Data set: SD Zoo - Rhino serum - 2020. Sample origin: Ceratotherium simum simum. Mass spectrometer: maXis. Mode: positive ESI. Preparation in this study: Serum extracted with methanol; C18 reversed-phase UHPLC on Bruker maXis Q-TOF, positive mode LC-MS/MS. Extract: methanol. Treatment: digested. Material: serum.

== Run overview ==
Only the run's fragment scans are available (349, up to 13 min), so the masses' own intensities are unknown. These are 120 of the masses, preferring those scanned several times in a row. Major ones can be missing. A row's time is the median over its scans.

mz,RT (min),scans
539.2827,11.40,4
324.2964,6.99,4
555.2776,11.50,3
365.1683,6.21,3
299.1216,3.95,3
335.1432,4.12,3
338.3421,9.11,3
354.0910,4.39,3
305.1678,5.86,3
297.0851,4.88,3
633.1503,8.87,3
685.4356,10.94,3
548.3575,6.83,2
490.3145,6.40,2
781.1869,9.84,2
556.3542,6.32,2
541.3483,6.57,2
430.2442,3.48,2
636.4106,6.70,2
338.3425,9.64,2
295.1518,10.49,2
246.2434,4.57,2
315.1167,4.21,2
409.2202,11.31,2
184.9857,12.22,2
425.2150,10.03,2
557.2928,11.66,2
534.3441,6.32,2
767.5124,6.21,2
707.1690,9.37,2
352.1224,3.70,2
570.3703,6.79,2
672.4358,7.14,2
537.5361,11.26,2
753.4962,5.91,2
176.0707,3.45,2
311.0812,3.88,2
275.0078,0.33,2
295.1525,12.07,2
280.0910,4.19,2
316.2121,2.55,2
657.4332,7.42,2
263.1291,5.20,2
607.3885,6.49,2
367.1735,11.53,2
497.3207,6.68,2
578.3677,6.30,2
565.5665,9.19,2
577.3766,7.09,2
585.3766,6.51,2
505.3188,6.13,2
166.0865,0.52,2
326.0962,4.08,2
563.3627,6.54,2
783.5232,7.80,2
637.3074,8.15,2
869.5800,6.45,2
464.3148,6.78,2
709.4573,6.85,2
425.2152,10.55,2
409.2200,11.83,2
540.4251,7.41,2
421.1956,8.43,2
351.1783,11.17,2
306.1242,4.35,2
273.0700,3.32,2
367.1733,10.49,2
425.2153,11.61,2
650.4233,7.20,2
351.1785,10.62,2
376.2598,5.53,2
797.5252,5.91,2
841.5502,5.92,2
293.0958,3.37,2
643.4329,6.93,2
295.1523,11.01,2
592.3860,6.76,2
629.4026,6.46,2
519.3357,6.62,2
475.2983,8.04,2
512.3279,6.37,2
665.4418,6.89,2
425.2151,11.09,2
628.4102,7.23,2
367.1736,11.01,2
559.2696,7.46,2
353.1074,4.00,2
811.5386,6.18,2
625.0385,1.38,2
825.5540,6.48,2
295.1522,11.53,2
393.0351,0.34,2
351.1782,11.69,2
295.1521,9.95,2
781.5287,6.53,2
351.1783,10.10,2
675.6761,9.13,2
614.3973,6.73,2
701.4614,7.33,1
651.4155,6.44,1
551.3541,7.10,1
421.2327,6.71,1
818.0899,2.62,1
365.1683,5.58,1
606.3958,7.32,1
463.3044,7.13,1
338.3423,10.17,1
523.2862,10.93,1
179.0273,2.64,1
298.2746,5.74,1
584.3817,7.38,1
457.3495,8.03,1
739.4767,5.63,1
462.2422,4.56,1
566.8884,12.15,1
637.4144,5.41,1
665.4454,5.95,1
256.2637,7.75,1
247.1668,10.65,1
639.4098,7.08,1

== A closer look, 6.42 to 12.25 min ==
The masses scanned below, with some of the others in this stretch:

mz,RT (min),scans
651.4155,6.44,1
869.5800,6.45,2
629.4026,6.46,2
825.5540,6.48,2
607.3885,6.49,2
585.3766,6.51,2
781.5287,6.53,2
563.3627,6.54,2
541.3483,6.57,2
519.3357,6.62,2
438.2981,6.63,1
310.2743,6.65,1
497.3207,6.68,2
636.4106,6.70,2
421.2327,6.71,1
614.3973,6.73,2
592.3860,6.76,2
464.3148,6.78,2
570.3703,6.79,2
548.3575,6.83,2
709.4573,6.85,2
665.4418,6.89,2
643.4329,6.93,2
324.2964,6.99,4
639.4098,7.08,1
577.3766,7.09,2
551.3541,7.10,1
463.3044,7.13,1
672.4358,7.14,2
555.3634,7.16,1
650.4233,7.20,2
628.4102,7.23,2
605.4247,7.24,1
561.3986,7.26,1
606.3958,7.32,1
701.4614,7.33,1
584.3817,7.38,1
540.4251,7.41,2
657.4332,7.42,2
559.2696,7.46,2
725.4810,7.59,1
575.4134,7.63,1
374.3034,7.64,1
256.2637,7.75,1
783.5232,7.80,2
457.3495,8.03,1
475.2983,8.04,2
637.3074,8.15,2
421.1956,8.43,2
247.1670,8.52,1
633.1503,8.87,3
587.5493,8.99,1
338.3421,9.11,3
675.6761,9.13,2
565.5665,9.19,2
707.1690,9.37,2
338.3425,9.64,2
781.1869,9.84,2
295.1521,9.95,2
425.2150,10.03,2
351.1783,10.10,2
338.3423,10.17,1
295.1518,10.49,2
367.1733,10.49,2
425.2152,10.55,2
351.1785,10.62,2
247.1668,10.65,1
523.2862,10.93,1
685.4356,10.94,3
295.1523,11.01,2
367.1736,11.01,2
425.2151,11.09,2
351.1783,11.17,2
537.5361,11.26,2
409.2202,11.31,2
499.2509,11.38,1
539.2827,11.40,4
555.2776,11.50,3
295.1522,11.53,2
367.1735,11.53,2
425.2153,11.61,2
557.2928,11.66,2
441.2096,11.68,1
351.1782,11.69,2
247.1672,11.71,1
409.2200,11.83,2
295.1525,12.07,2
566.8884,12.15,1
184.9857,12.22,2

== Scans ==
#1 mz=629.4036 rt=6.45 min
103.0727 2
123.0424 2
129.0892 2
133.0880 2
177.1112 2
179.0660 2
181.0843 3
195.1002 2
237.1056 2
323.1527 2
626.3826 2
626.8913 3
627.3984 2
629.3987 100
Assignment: Ion formula probably C35H58NaO8+. This scan alone may not settle the call.

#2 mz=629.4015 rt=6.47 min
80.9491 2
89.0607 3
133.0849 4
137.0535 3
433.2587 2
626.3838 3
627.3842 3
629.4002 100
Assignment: Ion formula probably C35H58NaO8+. This scan alone may not settle the call.

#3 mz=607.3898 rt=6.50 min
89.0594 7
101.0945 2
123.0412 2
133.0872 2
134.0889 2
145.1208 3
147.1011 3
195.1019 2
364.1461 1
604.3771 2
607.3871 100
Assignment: Low-mass fragments fit 147.1011 C7H15O3+, 89.0594 C4H9O2+.

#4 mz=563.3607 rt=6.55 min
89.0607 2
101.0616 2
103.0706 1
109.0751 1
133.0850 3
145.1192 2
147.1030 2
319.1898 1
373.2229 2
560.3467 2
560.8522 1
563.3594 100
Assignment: Ion formula probably C32H51O8+. This scan alone may not settle the call.

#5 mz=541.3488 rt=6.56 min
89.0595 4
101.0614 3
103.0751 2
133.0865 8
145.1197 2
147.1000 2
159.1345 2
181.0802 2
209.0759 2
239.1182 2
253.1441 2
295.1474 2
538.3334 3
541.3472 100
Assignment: Low-mass fragments fit 103.0751 C5H11O2+, 89.0595 C4H9O2+.

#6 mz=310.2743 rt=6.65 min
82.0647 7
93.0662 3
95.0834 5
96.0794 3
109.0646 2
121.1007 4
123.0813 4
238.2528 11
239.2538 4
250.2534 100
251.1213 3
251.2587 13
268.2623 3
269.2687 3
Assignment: Probably Cer 19:1;O2, C19H37NO3, as [M+H-H2O]+.
Fragment ions: 82.0647: C5H8N+; 123.0813: C8H11O+; 238.2528: C16H32N+ (loss of C3H4O2); 250.2534: C17H32N+ (loss of C2H4O2)

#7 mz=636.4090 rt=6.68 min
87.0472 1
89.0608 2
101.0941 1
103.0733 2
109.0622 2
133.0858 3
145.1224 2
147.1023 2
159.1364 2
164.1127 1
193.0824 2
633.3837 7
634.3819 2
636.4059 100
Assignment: Low-mass fragments fit 145.1224 C8H17O2+, 133.0858 C6H13O3+.

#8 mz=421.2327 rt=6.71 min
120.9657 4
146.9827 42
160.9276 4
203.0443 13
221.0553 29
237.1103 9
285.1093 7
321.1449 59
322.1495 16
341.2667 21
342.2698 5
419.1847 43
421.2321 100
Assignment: The ion is C18H39NaO7P+. This scan alone may not settle the call.

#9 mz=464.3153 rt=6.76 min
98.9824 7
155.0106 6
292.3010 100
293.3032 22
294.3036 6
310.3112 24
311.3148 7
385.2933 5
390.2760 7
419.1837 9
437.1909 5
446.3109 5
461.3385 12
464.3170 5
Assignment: Likely formula C23H46NO6P ([M+H]+, ion C23H47NO6P+).

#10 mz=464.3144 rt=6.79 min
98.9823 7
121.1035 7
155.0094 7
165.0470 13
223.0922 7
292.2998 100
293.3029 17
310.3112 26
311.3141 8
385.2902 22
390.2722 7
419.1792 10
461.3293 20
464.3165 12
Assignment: Probably LPE O-18:2, C23H46NO6P, as [M+H]+. This scan alone may not settle the call.
Fragment ions: 155.0094: C3H8O5P+; 292.2998: C20H38N+; 310.3112: C20H40NO+; 464.3165: C23H47NO6P+ (precursor)

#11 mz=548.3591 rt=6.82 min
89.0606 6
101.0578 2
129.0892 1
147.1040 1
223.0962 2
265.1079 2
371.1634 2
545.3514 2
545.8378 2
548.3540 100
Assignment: Ion formula probably C24H55NO10P+. This scan alone may not settle the call.
Fragment ions: 89.0606: C4H9O2+; 223.0962: C12H15O4+; 548.3540: C24H55NO10P+ (precursor)

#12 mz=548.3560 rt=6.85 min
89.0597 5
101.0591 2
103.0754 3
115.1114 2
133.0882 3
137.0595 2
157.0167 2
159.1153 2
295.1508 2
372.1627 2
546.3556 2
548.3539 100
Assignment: Ion formula probably C24H55NO10P+. This scan alone may not settle the call.
Fragment ions: 89.0597: C4H9O2+; 101.0591: C5H9O2+; 103.0754: C5H11O2+; 115.1114: C7H15O+; 137.0595: C8H9O2+; 548.3539: C24H55NO10P+ (precursor)

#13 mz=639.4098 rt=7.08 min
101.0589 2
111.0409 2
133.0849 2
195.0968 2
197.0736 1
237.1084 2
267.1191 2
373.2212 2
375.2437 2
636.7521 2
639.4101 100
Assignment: Ion formula probably C33H60NaO10+. This scan alone may not settle the call.

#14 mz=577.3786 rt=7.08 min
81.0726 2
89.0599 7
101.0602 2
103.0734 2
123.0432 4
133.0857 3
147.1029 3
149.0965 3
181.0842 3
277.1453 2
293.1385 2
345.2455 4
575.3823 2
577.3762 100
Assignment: Low-mass fragments fit 149.0965 C10H13O+, 133.0857 C6H13O3+, 89.0599 C4H9O2+.

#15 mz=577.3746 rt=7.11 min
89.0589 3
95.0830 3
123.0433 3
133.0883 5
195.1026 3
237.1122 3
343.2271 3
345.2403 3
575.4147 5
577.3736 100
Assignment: Ion formula probably C33H53O8+.

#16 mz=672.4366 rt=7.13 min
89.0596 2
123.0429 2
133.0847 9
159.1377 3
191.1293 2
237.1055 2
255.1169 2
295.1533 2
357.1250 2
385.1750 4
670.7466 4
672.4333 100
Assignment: Low-mass fragments fit 159.1377 C9H19O2+, 89.0596 C4H9O2+.

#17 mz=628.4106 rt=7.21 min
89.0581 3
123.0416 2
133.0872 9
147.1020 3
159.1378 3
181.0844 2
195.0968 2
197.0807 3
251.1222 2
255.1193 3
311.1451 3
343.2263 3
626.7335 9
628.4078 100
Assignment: Low-mass fragments fit 159.1378 C9H19O2+, 147.1020 C7H15O3+.

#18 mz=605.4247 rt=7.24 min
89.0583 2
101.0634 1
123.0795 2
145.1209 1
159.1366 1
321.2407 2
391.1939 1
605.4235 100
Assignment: Ion formula probably C30H62NaO10+. This scan alone may not settle the call.

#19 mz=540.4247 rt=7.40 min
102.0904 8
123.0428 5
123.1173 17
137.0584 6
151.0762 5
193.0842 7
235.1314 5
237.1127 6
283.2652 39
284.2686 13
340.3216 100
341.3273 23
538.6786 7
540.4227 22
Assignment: Likely formula C31H57NO6 ([M+H]+, ion C31H58NO6+). Class: Fatty Acyls.
Fragment ions: 102.0904: C5H12NO+; 123.1173: C9H15+; 151.0762: C9H11O2+; 237.1127: C13H17O4+; 340.3216: C21H42NO2+; 540.4227: C31H58NO6+ (precursor)
Structure candidates for C31H57NO6 [M+H]+, most likely first: CCCCCCCCCCCCCCCC(=O)OCCN1C(C)(C)CC(OC(=O)CCC(=O)O)CC1(C)C (in silico) 0.23; not listed 0.77

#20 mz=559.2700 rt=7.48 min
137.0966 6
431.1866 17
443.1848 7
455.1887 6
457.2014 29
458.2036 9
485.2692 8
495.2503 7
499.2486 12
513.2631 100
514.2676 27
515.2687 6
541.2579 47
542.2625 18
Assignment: Ion formula probably C34H39O7+.
Fragment ions: 137.0966: C9H13O+; 443.1848: C28H27O5+; 457.2014: C29H29O5+; 485.2692: C32H37O4+ (loss of C2H2O3); 499.2486: C32H35O5+ (loss of C2H4O2); 513.2631: C33H37O5+ (loss of CH2O2); 541.2579: C34H37O6+ (loss of H2O)
Structure candidates for C34H38O7 [M+H]+, most likely first: CC1(C)CCCC2(C)C3=CC(=O)C(=O)C(=C4C(=O)C5C(C)(C)CCCC5(C)c5cc(O)c(O)cc54)C3=C(O)C(O)=C12 0.22; CC(=O)C1=C(O)C2(O)C(=O)C3=C(O)c4c(O)ccc(-c5ccc(C(C)C)cc5)c4CC3(C)CC2(C)C(C(C)C)C1=O 0.06; not listed 0.72

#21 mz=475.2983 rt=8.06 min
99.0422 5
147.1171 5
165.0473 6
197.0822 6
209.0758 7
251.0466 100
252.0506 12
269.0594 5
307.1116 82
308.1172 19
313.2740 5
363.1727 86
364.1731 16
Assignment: Likely formula C28H43O4P ([M+H]+, ion C28H44O4P+).
Fragment ions: 147.1171: C11H15+; 251.0466: C12H12O4P+; 363.1727: C20H28O4P+

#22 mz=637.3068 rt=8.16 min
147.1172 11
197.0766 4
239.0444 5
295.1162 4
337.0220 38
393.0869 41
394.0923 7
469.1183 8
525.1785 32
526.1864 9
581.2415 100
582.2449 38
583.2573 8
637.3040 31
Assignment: Ion formula probably C33H51O8P2+.
Fragment ions: 147.1172: C11H15+; 239.0444: C4H17O7P2+; 393.0869: C15H23O8P2+; 469.1183: C21H27O8P2+; 525.1785: C25H35O8P2+; 581.2415: C29H43O8P2+ (loss of C4H8); 583.2573: C29H45O8P2+ (loss of C4H6); 637.3040: C33H51O8P2+ (precursor)
Structure candidates for C33H50O8P2 [M+H]+, most likely first: CC(C)(C)c1ccc(OP2(=O)OCC3(CO2)COP(=O)(Oc2ccc(C(C)(C)C)cc2C(C)(C)C)OC3)c(C(C)(C)C)c1 0.47; not listed 0.53

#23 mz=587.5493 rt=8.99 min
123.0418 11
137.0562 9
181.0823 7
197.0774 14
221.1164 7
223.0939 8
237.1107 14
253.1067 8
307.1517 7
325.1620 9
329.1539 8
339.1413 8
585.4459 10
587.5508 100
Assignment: Ion formula probably C36H72N2NaO2+. This ion alone may not settle the call.

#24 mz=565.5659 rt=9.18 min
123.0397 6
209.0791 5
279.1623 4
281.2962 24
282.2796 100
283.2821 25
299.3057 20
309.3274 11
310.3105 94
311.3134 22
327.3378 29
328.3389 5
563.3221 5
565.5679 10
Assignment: [M+H]+ of C36H72N2O2; probably N-[2-(hexadecanoylamino)ethyl]octadecanamide, CCCCCCCCCCCCCCCCCC(=O)NCCNC(=O)CCCCCCCCCCCCCCC or a near isomer.
Fragment ions: 282.2796: C18H36NO+; 299.3057: C18H39N2O+; 310.3105: C20H40NO+; 327.3378: C20H43N2O+; 565.5679: C36H73N2O2+ (precursor)

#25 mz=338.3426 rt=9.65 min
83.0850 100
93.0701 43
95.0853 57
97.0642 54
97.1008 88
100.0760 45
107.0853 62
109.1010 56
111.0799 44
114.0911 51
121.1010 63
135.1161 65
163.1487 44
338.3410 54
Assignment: Likely formula C22H43NO ([M+H]+, ion C22H44NO+). Class: Fatty Acyls.
Fragment ions: 83.0850: C6H11+; 93.0701: C7H9+; 95.0853: C7H11+; 97.0642: C6H9O+; 97.1008: C7H13+; 100.0760: C5H10NO+; 107.0853: C8H11+; 109.1010: C8H13+; 111.0799: C7H11O+; 114.0911: C6H12NO+; 121.1010: C9H13+; 135.1161: C10H15+; 163.1487: C12H19+; 338.3410: C22H44NO+ (precursor)

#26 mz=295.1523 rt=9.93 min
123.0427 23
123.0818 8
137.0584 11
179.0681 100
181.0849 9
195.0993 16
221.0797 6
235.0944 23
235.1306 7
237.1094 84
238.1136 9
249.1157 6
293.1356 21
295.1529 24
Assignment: Ion formula probably C14H24NaO5+.
Fragment ions: 179.0681: C8H12NaO3+; 181.0849: C10H13O3+; 195.0993: C9H16NaO3+; 235.0944: C11H16NaO4+ (loss of C3H8O); 235.1306: C12H20NaO3+ (loss of C2H4O2); 237.1094: C11H18NaO4+ (loss of C3H6O); 295.1529: C14H24NaO5+ (precursor)
Structure candidates for C14H24O5 [M+Na]+, most likely first: 1,2-bis[(4S)-2,2-dimethyl-1,3-dioxolan-4-yl]but-3-en-2-ol, C=CC(O)(CC1COC(C)(C)O1)C1COC(C)(C)O1 0.16; not listed 0.84

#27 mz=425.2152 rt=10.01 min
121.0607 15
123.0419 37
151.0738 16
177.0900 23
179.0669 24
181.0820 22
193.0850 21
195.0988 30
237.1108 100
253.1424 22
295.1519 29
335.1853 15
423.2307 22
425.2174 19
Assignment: Likely formula C20H34O8 ([M+Na]+, ion C20H34NaO8+).
Fragment ions: 123.0419: C5H8NaO2+; 151.0738: C7H12NaO2+; 177.0900: C11H13O2+; 179.0669: C8H12NaO3+; 193.0850: C11H13O3+; 195.0988: C9H16NaO3+; 253.1424: C14H21O4+; 295.1519: C14H24NaO5+; 335.1853: C19H27O5+; 425.2174: C20H34NaO8+ (precursor)

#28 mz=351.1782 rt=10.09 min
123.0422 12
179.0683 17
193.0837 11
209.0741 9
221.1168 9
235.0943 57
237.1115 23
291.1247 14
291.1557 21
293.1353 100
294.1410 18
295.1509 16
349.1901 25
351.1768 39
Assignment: Likely formula C17H28O6 ([M+Na]+, ion C17H28NaO6+).
Fragment ions: 123.0422: C5H8NaO2+; 179.0683: C8H12NaO3+; 193.0837: C9H14NaO3+; 221.1168: C13H17O3+; 235.0943: C11H16NaO4+; 237.1115: C13H17O4+; 291.1557: C15H24NaO4+ (loss of C2H4O2); 293.1353: C14H22NaO5+ (loss of C3H6O); 295.1509: C14H24NaO5+ (loss of C3H4O); 351.1768: C17H28NaO6+ (precursor)

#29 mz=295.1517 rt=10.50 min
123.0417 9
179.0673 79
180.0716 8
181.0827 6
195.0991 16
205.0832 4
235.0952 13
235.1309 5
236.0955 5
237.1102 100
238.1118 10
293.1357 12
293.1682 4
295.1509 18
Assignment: Ion formula probably C14H24NaO5+.
Fragment ions: 123.0417: C5H8NaO2+; 179.0673: C8H12NaO3+; 181.0827: C8H14NaO3+; 195.0991: C9H16NaO3+; 205.0832: C10H14NaO3+ (loss of C4H10O2); 235.1309: C12H20NaO3+ (loss of C2H4O2); 237.1102: C11H18NaO4+ (loss of C3H6O); 295.1509: C14H24NaO5+ (precursor)
Structure candidates for C14H24O5 [M+Na]+, most likely first: 1,2-bis[(4S)-2,2-dimethyl-1,3-dioxolan-4-yl]but-3-en-2-ol, C=CC(O)(CC1COC(C)(C)O1)C1COC(C)(C)O1 0.16; not listed 0.84

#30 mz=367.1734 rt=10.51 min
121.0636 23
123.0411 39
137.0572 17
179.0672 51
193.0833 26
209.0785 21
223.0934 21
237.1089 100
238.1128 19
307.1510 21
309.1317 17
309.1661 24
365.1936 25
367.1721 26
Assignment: Likely formula C17H28O7 ([M+Na]+, ion C17H28NaO7+). This scan alone may not settle the call.
Fragment ions: 123.0411: C5H8NaO2+; 137.0572: C6H10NaO2+; 179.0672: C8H12NaO3+; 193.0833: C9H14NaO3+; 209.0785: C9H14NaO4+; 223.0934: C10H16NaO4+; 237.1089: C11H18NaO4+; 307.1510: C15H24NaO5+ (loss of C2H4O2); 309.1317: C14H22NaO6+ (loss of C3H6O); 309.1661: C15H26NaO5+ (loss of C2H2O2); 367.1721: C17H28NaO7+ (precursor)

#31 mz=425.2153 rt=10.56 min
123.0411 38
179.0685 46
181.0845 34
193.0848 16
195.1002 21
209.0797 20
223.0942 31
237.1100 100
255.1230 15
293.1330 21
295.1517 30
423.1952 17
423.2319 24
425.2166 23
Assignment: Likely formula C20H34O8 ([M+Na]+, ion C20H34NaO8+).
Fragment ions: 123.0411: C5H8NaO2+; 179.0685: C8H12NaO3+; 193.0848: C11H13O3+; 223.0942: C10H16NaO4+; 237.1100: C11H18NaO4+; 255.1230: C13H19O5+; 295.1517: C14H24NaO5+; 425.2166: C20H34NaO8+ (precursor)

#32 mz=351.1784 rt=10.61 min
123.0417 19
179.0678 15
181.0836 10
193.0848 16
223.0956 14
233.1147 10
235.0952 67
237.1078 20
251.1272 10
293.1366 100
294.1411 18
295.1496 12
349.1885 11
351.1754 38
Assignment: Likely formula C17H28O6 ([M+Na]+, ion C17H28NaO6+). This scan alone may not settle the call.
Fragment ions: 123.0417: C5H8NaO2+; 179.0678: C8H12NaO3+; 181.0836: C8H14NaO3+; 193.0848: C11H13O3+; 223.0956: C12H15O4+; 233.1147: C12H18NaO3+; 251.1272: C14H19O4+; 293.1366: C14H22NaO5+ (loss of C3H6O); 351.1754: C17H28NaO6+ (precursor)

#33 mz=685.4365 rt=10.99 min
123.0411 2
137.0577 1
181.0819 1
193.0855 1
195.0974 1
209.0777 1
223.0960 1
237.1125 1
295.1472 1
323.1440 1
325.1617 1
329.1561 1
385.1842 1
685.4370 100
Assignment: The ion is C42H63NaO4P+. This ion alone may not settle the call.

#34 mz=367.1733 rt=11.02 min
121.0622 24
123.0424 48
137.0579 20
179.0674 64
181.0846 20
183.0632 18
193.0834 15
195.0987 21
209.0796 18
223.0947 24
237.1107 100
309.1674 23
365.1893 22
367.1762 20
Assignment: Likely formula C17H28O7 ([M+Na]+, ion C17H28NaO7+). This scan alone may not settle the call.
Fragment ions: 121.0622: C6H10NaO+; 123.0424: C5H8NaO2+; 137.0579: C6H10NaO2+; 179.0674: C8H12NaO3+; 183.0632: C7H12NaO4+; 193.0834: C9H14NaO3+; 195.0987: C9H16NaO3+; 223.0947: C10H16NaO4+; 309.1674: C15H26NaO5+ (loss of C2H2O2); 367.1762: C17H28NaO7+ (precursor)

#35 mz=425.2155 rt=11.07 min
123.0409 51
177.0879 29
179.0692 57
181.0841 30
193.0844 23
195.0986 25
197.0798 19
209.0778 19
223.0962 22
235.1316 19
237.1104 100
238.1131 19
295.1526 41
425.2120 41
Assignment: Likely formula C20H34O8 ([M+Na]+, ion C20H34NaO8+).
Fragment ions: 123.0409: C5H8NaO2+; 177.0879: C9H14NaO2+; 179.0692: C10H11O3+; 181.0841: C8H14NaO3+; 195.0986: C9H16NaO3+; 197.0798: C10H13O4+; 209.0778: C9H14NaO4+; 223.0962: C12H15O4+; 237.1104: C11H18NaO4+; 425.2120: C20H34NaO8+ (precursor)

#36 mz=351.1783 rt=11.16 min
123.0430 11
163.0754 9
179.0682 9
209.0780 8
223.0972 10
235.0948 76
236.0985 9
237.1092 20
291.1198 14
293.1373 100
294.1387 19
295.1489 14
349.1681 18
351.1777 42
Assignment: Likely formula C17H28O6 ([M+Na]+, ion C17H28NaO6+).

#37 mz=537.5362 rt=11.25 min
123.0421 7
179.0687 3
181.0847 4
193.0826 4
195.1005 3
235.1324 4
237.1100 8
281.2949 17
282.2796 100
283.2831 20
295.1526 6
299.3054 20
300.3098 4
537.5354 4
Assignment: Likely formula C34H68N2O2 ([M+H]+, ion C34H69N2O2+). This scan alone may not settle the call.
Fragment ions: 281.2949: C18H37N2+; 282.2796: C18H36NO+; 299.3054: C18H39N2O+; 537.5354: C34H69N2O2+ (precursor)
Structure candidates for C34H68N2O2 [M+H]+, most likely first: N-[2-(hexadecanoylamino)ethyl]hexadecanamide, CCCCCCCCCCCCCCCC(=O)NCCNC(=O)CCCCCCCCCCCCCCC 0.44; not listed 0.56

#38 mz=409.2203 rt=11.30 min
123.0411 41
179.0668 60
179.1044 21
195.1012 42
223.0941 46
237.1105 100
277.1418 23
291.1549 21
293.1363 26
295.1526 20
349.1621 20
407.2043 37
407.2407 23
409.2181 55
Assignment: Ion formula probably C20H34NaO7+. The call may need more than this one scan.
Fragment ions: 123.0411: C5H8NaO2+; 179.0668: C8H12NaO3+; 179.1044: C9H16NaO2+; 195.1012: C11H15O3+; 223.0941: C10H16NaO4+; 237.1105: C11H18NaO4+; 277.1418: C14H22NaO4+; 293.1363: C14H22NaO5+; 349.1621: C17H26NaO6+ (loss of C3H8O); 409.2181: C20H34NaO7+ (precursor)

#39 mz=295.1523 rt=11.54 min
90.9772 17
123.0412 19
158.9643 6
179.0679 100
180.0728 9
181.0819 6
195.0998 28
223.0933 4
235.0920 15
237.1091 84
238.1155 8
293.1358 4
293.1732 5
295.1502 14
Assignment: Ion formula probably C14H24NaO5+.
Fragment ions: 123.0412: C5H8NaO2+; 179.0679: C8H12NaO3+; 195.0998: C9H16NaO3+; 237.1091: C11H18NaO4+ (loss of C3H6O); 295.1502: C14H24NaO5+ (precursor)
Structure candidates for C14H24O5 [M+Na]+, most likely first: 1,2-bis[(4S)-2,2-dimethyl-1,3-dioxolan-4-yl]but-3-en-2-ol, C=CC(O)(CC1COC(C)(C)O1)C1COC(C)(C)O1 0.16; not listed 0.84

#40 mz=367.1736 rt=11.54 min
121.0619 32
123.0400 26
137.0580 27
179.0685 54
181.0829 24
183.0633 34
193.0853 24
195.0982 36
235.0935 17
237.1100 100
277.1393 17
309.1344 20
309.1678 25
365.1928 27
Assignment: Likely formula C17H28O7 ([M+Na]+, ion C17H28NaO7+). This scan alone may not settle the call.
Fragment ions: 121.0619: C6H10NaO+; 137.0580: C6H10NaO2+; 179.0685: C8H12NaO3+; 181.0829: C8H14NaO3+; 183.0633: C7H12NaO4+; 193.0853: C11H13O3+; 195.0982: C9H16NaO3+; 235.0935: C11H16NaO4+; 237.1100: C11H18NaO4+; 309.1678: C15H26NaO5+ (loss of C2H2O2)

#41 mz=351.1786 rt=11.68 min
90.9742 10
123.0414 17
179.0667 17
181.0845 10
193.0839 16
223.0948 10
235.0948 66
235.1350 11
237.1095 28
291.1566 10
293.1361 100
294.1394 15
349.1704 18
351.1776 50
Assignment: Likely formula C17H28O6 ([M+Na]+, ion C17H28NaO6+).
Fragment ions: 123.0414: C5H8NaO2+; 193.0839: C9H14NaO3+; 223.0948: C10H16NaO4+; 235.0948: C11H16NaO4+; 237.1095: C11H18NaO4+; 291.1566: C15H24NaO4+ (loss of C2H4O2); 293.1361: C14H22NaO5+ (loss of C3H6O)

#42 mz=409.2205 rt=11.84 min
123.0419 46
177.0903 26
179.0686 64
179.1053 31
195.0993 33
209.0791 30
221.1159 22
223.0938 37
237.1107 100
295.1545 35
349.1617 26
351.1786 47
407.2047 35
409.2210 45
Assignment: Ion formula probably C20H34NaO7+. The call may need more than this one scan.
Fragment ions: 123.0419: C5H8NaO2+; 177.0903: C11H13O2+; 179.0686: C8H12NaO3+; 195.0993: C9H16NaO3+; 209.0791: C9H14NaO4+; 223.0938: C10H16NaO4+; 295.1545: C16H23O5+; 349.1617: C17H26NaO6+ (loss of C3H8O); 351.1786: C17H28NaO6+ (loss of C3H6O); 409.2210: C20H34NaO7+ (precursor)

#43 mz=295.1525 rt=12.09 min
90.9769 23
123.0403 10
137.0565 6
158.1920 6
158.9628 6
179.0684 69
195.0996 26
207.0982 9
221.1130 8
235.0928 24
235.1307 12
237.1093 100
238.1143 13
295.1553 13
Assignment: Ion formula probably C14H24NaO5+.
Fragment ions: 137.0565: C6H10NaO2+; 179.0684: C8H12NaO3+; 195.0996: C9H16NaO3+; 207.0982: C10H16NaO3+ (loss of C4H8O2); 235.1307: C12H20NaO3+ (loss of C2H4O2); 237.1093: C11H18NaO4+ (loss of C3H6O)
Structure candidates for C14H24O5 [M+Na]+, most likely first: 1,2-bis[(4S)-2,2-dimethyl-1,3-dioxolan-4-yl]but-3-en-2-ol, C=CC(O)(CC1COC(C)(C)O1)C1COC(C)(C)O1 0.16; not listed 0.84

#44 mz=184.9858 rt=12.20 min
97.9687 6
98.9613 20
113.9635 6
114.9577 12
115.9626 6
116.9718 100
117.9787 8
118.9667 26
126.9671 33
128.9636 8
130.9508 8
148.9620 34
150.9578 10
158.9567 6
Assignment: Likely inorganic or metal-containing ion.

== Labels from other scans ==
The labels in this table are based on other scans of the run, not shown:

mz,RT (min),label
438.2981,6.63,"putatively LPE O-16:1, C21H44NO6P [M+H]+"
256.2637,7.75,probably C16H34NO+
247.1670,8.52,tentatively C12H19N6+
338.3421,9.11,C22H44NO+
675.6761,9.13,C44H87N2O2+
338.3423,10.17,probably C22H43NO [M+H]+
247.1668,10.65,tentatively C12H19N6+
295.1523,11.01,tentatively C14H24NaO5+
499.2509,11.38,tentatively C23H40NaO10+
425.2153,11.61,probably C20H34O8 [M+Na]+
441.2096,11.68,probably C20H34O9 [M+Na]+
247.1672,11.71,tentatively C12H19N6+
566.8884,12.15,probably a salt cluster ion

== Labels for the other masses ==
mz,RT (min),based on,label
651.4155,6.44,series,"likely an ethoxylated polymer, one of a series with steps of C2H4O"
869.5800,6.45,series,"likely an ethoxylated polymer, one of a series with steps of C2H4O"
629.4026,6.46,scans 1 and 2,"tentatively C35H58NaO8+, in a PEG-type series, so probably a contaminant"
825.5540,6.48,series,"likely an ethoxylated polymer, one of a series with steps of C2H4O"
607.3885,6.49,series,"likely an ethoxylated polymer, one of a series with steps of C2H4O"
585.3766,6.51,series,"likely an ethoxylated polymer, one of a series with steps of C2H4O"
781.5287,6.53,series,"likely an ethoxylated polymer, one of a series with steps of C2H4O"
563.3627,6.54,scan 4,"tentatively C32H51O8+, in a PEG-type series, so probably a contaminant"
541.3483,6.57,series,"likely an ethoxylated polymer, one of a series with steps of C2H4O"
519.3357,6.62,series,"likely an ethoxylated polymer, one of a series with steps of C2H4O"
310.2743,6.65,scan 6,"likely Cer 19:1;O2, C19H37NO3 [M+H-H2O]+"
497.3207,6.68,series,"likely an ethoxylated polymer, one of a series with steps of C2H4O"
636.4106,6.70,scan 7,unlabelled
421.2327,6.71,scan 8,probably C18H39NaO7P+
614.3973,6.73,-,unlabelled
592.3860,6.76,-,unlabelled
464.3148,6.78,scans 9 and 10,"likely LPE O-18:2, C23H46NO6P [M+H]+"
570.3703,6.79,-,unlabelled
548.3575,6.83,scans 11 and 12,tentatively C24H55NO10P+
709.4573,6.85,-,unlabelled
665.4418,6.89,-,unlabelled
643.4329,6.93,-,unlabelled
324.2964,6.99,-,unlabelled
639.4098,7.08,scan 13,tentatively C33H60NaO10+
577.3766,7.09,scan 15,tentatively C33H53O8+
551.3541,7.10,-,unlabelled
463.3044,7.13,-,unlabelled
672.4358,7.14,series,"likely an ethoxylated polymer, one of a series with steps of C2H4O"
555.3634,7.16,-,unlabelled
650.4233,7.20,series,"likely an ethoxylated polymer, one of a series with steps of C2H4O"
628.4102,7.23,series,"likely an ethoxylated polymer, one of a series with steps of C2H4O"
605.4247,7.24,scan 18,tentatively C30H62NaO10+
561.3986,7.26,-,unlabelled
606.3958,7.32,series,"likely an ethoxylated polymer, one of a series with steps of C2H4O"
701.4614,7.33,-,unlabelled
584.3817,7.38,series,"likely an ethoxylated polymer, one of a series with steps of C2H4O"
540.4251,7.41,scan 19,probably C31H57NO6 [M+H]+
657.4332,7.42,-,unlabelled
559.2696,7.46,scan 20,tentatively C34H39O7+
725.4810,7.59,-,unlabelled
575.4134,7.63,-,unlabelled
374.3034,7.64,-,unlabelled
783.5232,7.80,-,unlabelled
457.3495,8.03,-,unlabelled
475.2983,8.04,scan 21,probably C28H43O4P [M+H]+
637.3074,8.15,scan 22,tentatively C33H51O8P2+
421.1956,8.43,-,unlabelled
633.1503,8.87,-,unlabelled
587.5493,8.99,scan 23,tentatively C36H72N2NaO2+
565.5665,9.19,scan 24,"likely N-[2-(hexadecanoylamino)ethyl]octadecanamide or an isomer, C36H72N2O2 [M+H]+, usually a lab contaminant"
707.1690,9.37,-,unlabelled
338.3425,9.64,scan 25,probably C22H43NO [M+H]+
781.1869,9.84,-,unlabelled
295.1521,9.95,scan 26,tentatively C14H24NaO5+
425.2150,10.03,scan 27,probably C20H34O8 [M+Na]+
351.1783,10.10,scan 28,probably C17H28O6 [M+Na]+
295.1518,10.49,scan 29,tentatively C14H24NaO5+
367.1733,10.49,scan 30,probably C17H28O7 [M+Na]+
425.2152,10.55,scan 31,probably C20H34O8 [M+Na]+
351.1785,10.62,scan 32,probably C17H28O6 [M+Na]+
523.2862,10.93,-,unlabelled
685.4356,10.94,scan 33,probably C42H63NaO4P+
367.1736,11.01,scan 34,probably C17H28O7 [M+Na]+
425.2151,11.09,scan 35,probably C20H34O8 [M+Na]+
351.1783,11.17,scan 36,probably C17H28O6 [M+Na]+
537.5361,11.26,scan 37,probably C34H68N2O2 [M+H]+
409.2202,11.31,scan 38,tentatively C20H34NaO7+
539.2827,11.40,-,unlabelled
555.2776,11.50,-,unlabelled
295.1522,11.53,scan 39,tentatively C14H24NaO5+
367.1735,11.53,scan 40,probably C17H28O7 [M+Na]+
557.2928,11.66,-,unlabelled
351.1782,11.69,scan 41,probably C17H28O6 [M+Na]+
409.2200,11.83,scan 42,tentatively C20H34NaO7+
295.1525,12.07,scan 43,tentatively C14H24NaO5+
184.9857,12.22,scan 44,probably an inorganic or metal-containing ion